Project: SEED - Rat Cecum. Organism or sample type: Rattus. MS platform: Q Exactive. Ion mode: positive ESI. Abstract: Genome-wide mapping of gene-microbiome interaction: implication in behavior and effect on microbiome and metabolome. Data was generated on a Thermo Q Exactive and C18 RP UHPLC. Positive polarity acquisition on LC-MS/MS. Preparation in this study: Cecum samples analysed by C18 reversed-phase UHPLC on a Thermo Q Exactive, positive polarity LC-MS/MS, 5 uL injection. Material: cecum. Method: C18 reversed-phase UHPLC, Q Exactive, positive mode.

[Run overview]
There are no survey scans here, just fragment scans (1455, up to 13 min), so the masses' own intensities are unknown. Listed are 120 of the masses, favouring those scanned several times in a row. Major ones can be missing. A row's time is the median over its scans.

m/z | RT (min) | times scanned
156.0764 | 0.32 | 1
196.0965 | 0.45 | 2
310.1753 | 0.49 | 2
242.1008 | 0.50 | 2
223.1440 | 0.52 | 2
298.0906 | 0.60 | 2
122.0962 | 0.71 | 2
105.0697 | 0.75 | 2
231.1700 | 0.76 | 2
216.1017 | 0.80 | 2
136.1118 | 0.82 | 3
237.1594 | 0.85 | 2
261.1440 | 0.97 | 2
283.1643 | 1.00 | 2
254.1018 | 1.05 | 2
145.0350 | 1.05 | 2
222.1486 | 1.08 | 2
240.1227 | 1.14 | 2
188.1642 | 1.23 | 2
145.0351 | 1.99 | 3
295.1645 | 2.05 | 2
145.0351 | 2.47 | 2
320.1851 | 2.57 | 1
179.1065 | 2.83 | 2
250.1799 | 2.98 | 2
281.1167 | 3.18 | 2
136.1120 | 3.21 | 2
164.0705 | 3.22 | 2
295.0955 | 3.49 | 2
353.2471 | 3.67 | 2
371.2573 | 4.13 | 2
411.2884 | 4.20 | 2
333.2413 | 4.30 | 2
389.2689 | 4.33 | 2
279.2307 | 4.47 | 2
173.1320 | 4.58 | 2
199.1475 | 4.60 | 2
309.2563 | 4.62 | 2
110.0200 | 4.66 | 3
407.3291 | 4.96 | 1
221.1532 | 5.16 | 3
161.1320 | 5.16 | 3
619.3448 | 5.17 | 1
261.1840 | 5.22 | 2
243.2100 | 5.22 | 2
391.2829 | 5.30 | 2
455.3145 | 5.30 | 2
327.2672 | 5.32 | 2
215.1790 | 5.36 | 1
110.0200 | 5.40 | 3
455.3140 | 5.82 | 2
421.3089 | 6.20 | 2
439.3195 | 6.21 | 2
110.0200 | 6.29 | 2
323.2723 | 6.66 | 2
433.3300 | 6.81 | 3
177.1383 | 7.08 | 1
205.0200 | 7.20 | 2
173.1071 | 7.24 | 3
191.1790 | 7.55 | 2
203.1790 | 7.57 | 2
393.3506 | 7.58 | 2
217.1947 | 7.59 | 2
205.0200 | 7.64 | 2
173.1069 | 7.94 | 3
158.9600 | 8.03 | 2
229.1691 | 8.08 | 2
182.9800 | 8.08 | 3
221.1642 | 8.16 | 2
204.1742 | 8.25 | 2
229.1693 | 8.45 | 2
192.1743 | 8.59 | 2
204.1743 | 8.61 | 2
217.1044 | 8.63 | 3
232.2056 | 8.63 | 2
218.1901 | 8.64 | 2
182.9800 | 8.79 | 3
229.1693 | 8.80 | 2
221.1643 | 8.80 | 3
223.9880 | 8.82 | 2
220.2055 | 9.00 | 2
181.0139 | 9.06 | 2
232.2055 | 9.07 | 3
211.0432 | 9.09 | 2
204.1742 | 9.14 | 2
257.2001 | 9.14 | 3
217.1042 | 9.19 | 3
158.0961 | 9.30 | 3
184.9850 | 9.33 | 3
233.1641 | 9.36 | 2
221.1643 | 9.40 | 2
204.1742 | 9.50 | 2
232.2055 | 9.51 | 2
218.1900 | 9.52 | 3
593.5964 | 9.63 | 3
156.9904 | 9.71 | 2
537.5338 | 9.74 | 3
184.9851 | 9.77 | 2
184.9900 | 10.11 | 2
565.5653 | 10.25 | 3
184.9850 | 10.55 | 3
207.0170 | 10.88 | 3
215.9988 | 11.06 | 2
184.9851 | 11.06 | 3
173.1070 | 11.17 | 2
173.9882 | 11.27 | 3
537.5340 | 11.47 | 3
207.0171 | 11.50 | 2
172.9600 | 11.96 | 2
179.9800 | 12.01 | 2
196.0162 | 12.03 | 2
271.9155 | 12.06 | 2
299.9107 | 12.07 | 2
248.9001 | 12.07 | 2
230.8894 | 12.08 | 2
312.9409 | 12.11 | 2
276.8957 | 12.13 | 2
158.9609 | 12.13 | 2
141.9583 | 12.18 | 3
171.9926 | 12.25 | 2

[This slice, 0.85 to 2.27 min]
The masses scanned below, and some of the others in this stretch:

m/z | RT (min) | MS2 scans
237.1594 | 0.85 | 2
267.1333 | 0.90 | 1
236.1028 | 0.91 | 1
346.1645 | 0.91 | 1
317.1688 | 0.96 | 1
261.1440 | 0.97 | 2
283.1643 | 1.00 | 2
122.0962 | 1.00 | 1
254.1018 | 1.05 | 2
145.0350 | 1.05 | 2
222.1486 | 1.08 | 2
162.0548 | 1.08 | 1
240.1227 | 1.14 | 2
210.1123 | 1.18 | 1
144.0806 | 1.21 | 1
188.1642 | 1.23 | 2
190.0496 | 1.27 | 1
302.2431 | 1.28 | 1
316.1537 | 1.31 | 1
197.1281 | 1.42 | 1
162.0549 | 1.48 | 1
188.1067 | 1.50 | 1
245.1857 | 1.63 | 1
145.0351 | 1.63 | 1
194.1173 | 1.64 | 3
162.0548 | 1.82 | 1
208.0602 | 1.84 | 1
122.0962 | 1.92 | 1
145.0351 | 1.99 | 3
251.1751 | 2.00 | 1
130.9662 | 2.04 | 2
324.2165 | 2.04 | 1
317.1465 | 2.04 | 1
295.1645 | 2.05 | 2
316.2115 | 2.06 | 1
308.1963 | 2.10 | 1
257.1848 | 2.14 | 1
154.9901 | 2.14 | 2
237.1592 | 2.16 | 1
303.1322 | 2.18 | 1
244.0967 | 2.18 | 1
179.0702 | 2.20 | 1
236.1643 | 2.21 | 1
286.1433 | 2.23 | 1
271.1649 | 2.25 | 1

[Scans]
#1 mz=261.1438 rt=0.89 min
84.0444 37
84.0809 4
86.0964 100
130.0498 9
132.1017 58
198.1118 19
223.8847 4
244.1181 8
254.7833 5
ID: [M+H]+, C11H20N2O5, CC(C)CC(NC(=O)CCC(N)C(=O)O)C(=O)O, gamma-Glutamylleucine [level 2] Isomers are not excluded. Class: Carboxylic acids and derivatives.
Assigned peaks: 244.1181: C11H18NO5+ loss of NH3; 198.1118: C10H16NO3+ loss of CH5NO2; 132.1017: C6H14NO2+ loss of C5H7NO3; 130.0498: C5H8NO3+ loss of C6H13NO2; 86.0964: C5H12N+ loss of C6H9NO5; 84.0444: C4H6NO+ loss of C7H15NO4

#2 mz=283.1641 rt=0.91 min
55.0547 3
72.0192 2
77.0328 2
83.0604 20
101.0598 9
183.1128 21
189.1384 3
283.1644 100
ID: Best ion formula, uncertain: C14H23N2O4+. Confidence 0.62.
Assigned peaks: 283.1644: C14H23N2O4+ precursor; 189.1384: C12H17N2+ loss of C2H6O4; 183.1128: C9H15N2O2+ loss of C5H8O2; 101.0598: C5H9O2+ loss of C9H14N2O2; 83.0604: C4H7N2+; 55.0547: C4H7+
Structure candidates for C14H23N2O4 [M]+, most likely first: Cc1n(CCCCC(=O)O)cc[n+]1CCCCC(=O)O (in silico) (0.16); none of these (0.84)

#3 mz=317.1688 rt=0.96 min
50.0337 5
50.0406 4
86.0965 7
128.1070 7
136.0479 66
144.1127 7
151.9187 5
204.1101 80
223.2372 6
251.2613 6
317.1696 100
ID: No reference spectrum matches. No confident formula. Fragments with one fitting formula: 144.1127 C6H14N3O+, 128.1070 C7H14NO+, 86.0965 C5H12N+.

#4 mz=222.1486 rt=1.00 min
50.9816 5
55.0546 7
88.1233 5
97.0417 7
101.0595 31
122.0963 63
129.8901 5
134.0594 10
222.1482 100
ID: The ion is C13H20NO2+. Confidence 1.00.
Assigned peaks: 222.1482: C13H20NO2+ precursor; 134.0594: C8H8NO+ loss of C5H12O; 122.0963: C8H12N+ loss of C5H8O2; 101.0595: C5H9O2+ loss of C8H11N; 55.0546: C4H7+ loss of C9H13NO2
Structure candidates for C13H20NO2 [M]+, most likely first: Cc1cc(C)[n+](CCCCC(=O)O)c(C)c1 (in silico) (0.14); none of these (0.86)

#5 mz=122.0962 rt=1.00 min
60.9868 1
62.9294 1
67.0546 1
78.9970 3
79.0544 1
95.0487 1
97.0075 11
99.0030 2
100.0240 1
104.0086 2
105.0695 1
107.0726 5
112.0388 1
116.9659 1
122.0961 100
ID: C8H12N+; most likely C8H11N as [M+H]+. No structure assigned.

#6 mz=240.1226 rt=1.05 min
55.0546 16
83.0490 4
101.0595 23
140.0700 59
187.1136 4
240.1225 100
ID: C12H18NO4+; most likely C12H17NO4 as [M+H]+. No structure assigned. A better scan would help confirm this. Confidence 0.79.
Assigned peaks: 240.1225: C12H18NO4+ precursor; 140.0700: C7H10NO2+ loss of C5H8O2; 101.0595: C5H9O2+ loss of C7H9NO2; 83.0490: C5H7O+ loss of C7H11NO3; 55.0546: C4H7+ loss of C8H11NO4

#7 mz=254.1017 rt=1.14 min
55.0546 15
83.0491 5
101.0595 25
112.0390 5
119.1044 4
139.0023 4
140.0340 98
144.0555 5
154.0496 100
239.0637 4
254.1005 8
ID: The ion is C12H16NO5+. Confidence 0.99. Class: Pyridines and derivatives.
Assigned peaks: 254.1005: C12H16NO5+ precursor; 154.0496: C7H8NO3+ loss of C5H8O2; 140.0340: C6H6NO3+ loss of C6H10O2; 112.0390: C5H6NO2+ loss of C7H10O3; 101.0595: C5H9O2+ loss of C7H7NO3; 83.0491: C5H7O+ loss of C7H9NO4; 55.0546: C4H7+ loss of C8H9NO5

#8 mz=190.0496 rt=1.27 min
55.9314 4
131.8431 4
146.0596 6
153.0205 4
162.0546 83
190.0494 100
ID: C10H8NO3+; most likely C10H7NO3 as [M+H]+. No structure assigned. Confidence 0.97.
Assigned peaks: 190.0494: C10H8NO3+ precursor; 162.0546: C9H8NO2+ loss of CO; 146.0596: C9H8NO+ loss of CO2
Structure candidates for C10H7NO3 [M+H]+, most likely first: Kynurenic acid, O=C(O)c1cc(=O)c2ccccc2[nH]1 (0.34); 1-oxo-1,2-dihydroisoquinoline-3-carboxylic acid, O=C(O)c1cc2ccccc2c(O)n1 (0.10); oxepino[4,5-b]pyridine-3-carboxylic acid, O=C(O)c1cnc2c(c1)C=COC=C2 (0.04); none of these (0.52)

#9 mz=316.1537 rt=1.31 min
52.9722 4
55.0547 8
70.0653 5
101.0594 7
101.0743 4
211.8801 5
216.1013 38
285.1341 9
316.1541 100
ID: The ion is C18H22NO4+. Confidence 0.98.
Assigned peaks: 316.1541: C18H22NO4+ precursor; 216.1013: C13H14NO2+ loss of C5H8O2; 101.0594: C5H9O2+; 70.0653: C4H8N+; 55.0547: C4H7+

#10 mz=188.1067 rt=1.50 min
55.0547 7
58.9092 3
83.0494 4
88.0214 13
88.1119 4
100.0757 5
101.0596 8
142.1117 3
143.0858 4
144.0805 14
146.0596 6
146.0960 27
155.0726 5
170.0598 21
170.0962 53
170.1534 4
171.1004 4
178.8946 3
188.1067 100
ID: The ion is C12H14NO+. Confidence 1.00.
Assigned peaks: 188.1067: C12H14NO+ precursor; 170.0962: C12H12N+ loss of H2O; 146.0960: C10H12N+ loss of C2H2O; 146.0596: C9H8NO+ loss of C3H6; 144.0805: C10H10N+ loss of C2H4O; 143.0858: C11H11+ loss of CH3NO; 100.0757: C5H10NO+ loss of C7H4; 83.0494: C5H7O+ loss of C7H7N; 55.0547: C4H7+ loss of C8H7NO

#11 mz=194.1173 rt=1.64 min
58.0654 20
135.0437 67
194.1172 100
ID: The ion is C11H16NO2+. Confidence 1.00.
Assigned peaks: 194.1172: C11H16NO2+ precursor; 135.0437: C8H7O2+ loss of C3H9N; 58.0654: C3H8N+ loss of C8H8O2

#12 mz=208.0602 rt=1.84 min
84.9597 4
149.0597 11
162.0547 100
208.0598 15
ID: C10H10NO4+; most likely C10H9NO4 as [M+H]+. No structure assigned. Confidence 0.92.
Assigned peaks: 208.0598: C10H10NO4+ precursor; 162.0547: C9H8NO2+ loss of CH2O2; 149.0597: C9H9O2+ loss of CHNO2

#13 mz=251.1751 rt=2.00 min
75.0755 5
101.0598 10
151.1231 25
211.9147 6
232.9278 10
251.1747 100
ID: Best ion formula, uncertain: C14H23N2O2+. Confidence 0.88.
Assigned peaks: 251.1747: C14H23N2O2+ precursor; 151.1231: C9H15N2+ loss of C5H8O2; 101.0598: C5H9O2+ loss of C9H14N2

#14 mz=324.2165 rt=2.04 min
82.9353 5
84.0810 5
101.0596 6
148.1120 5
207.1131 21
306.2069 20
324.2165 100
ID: C18H30NO4+; most likely C18H29NO4 as [M+H]+. No structure assigned. Confidence 0.72.
Assigned peaks: 324.2165: C18H30NO4+ precursor; 306.2069: C18H28NO3+ loss of H2O; 148.1120: C10H14N+ loss of C8H16O4; 101.0596: C5H9O2+; 84.0810: C5H10N+

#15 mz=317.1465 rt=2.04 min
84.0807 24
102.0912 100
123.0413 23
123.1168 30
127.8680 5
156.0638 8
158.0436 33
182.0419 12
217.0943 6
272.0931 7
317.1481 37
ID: The ion is C15H22N2NaO4+. This ion alone may not settle the call. Confidence 0.95.
Assigned peaks: 317.1481: C15H22N2NaO4+ precursor; 217.0943: C10H14N2NaO2+ loss of C5H8O2; 182.0419: C6H9NNaO4+ loss of C9H13N; 158.0436: C6H8NO4+ loss of C9H14NNa; 156.0638: C5H11NNaO3+ loss of C10H11NO; 123.1168: C9H15+ loss of C6H7N2NaO4; 123.0413: C5H8NaO2+ loss of C10H14N2O2; 102.0912: C5H12NO+; 84.0807: C5H10N+

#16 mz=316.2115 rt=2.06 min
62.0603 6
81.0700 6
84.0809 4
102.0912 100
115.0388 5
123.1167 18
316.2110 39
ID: C16H30NO5+; most likely C16H29NO5 as [M+H]+. No structure assigned. Confidence 0.90. Class: Fatty Acyls.
Assigned peaks: 316.2110: C16H30NO5+ precursor; 123.1167: C9H15+ loss of C7H15NO5; 115.0388: C5H7O3+; 102.0912: C5H12NO+; 84.0809: C5H10N+; 81.0700: C6H9+; 62.0603: C2H8NO+
Structure candidates for C16H29NO5 [M+H]+, most likely first: COC(=O)CCC(=O)OCCN1C(C)(C)CC(O)CC1(C)C (0.11); CC1(C)CC(OC(=O)CCCC(=O)O)CC(C)(C)N1CCO (in silico) (0.03); COC(=O)CCC(=O)OC1CC(C)(C)N(CCO)C(C)(C)C1 (in silico) (0.03); none of these (0.83)

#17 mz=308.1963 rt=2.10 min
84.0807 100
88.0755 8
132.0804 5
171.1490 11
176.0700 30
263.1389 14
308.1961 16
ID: The ion is C16H26N3O3+. Confidence 0.98.
Assigned peaks: 308.1961: C16H26N3O3+ precursor; 263.1389: C14H19N2O3+ loss of C2H7N; 176.0700: C10H10NO2+ loss of C6H16N2O; 171.1490: C9H19N2O+ loss of C7H7NO2; 132.0804: C9H10N+ loss of C7H16N2O3; 88.0755: C4H10NO+; 84.0807: C5H10N+

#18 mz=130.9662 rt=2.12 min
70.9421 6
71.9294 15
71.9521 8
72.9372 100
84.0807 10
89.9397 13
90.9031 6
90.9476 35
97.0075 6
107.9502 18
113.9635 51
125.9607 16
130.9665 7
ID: Likely inorganic or metal-containing ion. Confidence 0.80.

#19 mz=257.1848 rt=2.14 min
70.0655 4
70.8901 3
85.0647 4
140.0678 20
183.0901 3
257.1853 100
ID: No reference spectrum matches. No confident formula. Fragments with one fitting formula: 85.0647 C5H9O+, 70.0655 C4H8N+.

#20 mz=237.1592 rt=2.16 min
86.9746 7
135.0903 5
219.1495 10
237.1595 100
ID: The ion is C13H21N2O2+.

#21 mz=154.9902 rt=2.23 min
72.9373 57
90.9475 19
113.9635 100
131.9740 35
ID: Likely inorganic or metal-containing ion. Confidence 0.80.

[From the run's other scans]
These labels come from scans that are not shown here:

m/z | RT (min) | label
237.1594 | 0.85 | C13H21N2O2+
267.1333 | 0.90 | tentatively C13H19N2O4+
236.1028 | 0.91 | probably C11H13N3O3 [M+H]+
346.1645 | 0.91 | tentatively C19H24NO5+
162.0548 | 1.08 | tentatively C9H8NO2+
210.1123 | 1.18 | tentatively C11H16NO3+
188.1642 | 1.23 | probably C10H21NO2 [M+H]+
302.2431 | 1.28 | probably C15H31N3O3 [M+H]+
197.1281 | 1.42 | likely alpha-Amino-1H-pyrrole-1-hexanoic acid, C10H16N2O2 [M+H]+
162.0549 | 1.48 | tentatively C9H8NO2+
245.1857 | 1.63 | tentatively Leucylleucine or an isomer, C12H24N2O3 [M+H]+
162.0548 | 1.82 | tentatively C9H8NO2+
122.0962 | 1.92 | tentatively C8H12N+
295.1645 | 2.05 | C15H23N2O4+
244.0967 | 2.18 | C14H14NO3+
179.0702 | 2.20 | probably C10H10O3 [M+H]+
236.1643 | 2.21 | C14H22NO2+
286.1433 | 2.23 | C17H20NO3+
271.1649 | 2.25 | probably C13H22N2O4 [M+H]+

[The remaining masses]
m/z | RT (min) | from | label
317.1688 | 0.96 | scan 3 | unknown
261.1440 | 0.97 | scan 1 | putatively gamma-Glutamylleucine or an isomer, C11H20N2O5 [M+H]+
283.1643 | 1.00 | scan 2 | tentatively C14H23N2O4+
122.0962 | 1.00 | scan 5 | probably C8H11N [M+H]+
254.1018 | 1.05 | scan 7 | C12H16NO5+
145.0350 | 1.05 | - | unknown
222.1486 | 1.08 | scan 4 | C13H20NO2+
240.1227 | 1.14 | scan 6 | probably C12H17NO4 [M+H]+
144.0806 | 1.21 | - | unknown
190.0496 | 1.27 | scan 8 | probably C10H7NO3 [M+H]+
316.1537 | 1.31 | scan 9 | C18H22NO4+
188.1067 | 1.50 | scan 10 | C12H14NO+
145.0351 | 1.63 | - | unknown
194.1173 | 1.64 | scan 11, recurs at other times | C11H16NO2+ (perhaps background, or a peak's tail)
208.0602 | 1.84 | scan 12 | probably C10H9NO4 [M+H]+
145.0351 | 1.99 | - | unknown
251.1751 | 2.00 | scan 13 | tentatively C14H23N2O2+
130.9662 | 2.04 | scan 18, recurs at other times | probably an inorganic or metal-containing ion (perhaps background, or a peak's tail)
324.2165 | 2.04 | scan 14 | probably C18H29NO4 [M+H]+
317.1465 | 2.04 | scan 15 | probably C15H22N2NaO4+
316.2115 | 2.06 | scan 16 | probably C16H29NO5 [M+H]+
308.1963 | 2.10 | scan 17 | C16H26N3O3+
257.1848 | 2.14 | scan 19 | unknown
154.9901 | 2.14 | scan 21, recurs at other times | probably an inorganic or metal-containing ion (perhaps background, or a peak's tail)
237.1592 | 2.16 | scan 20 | probably C13H21N2O2+
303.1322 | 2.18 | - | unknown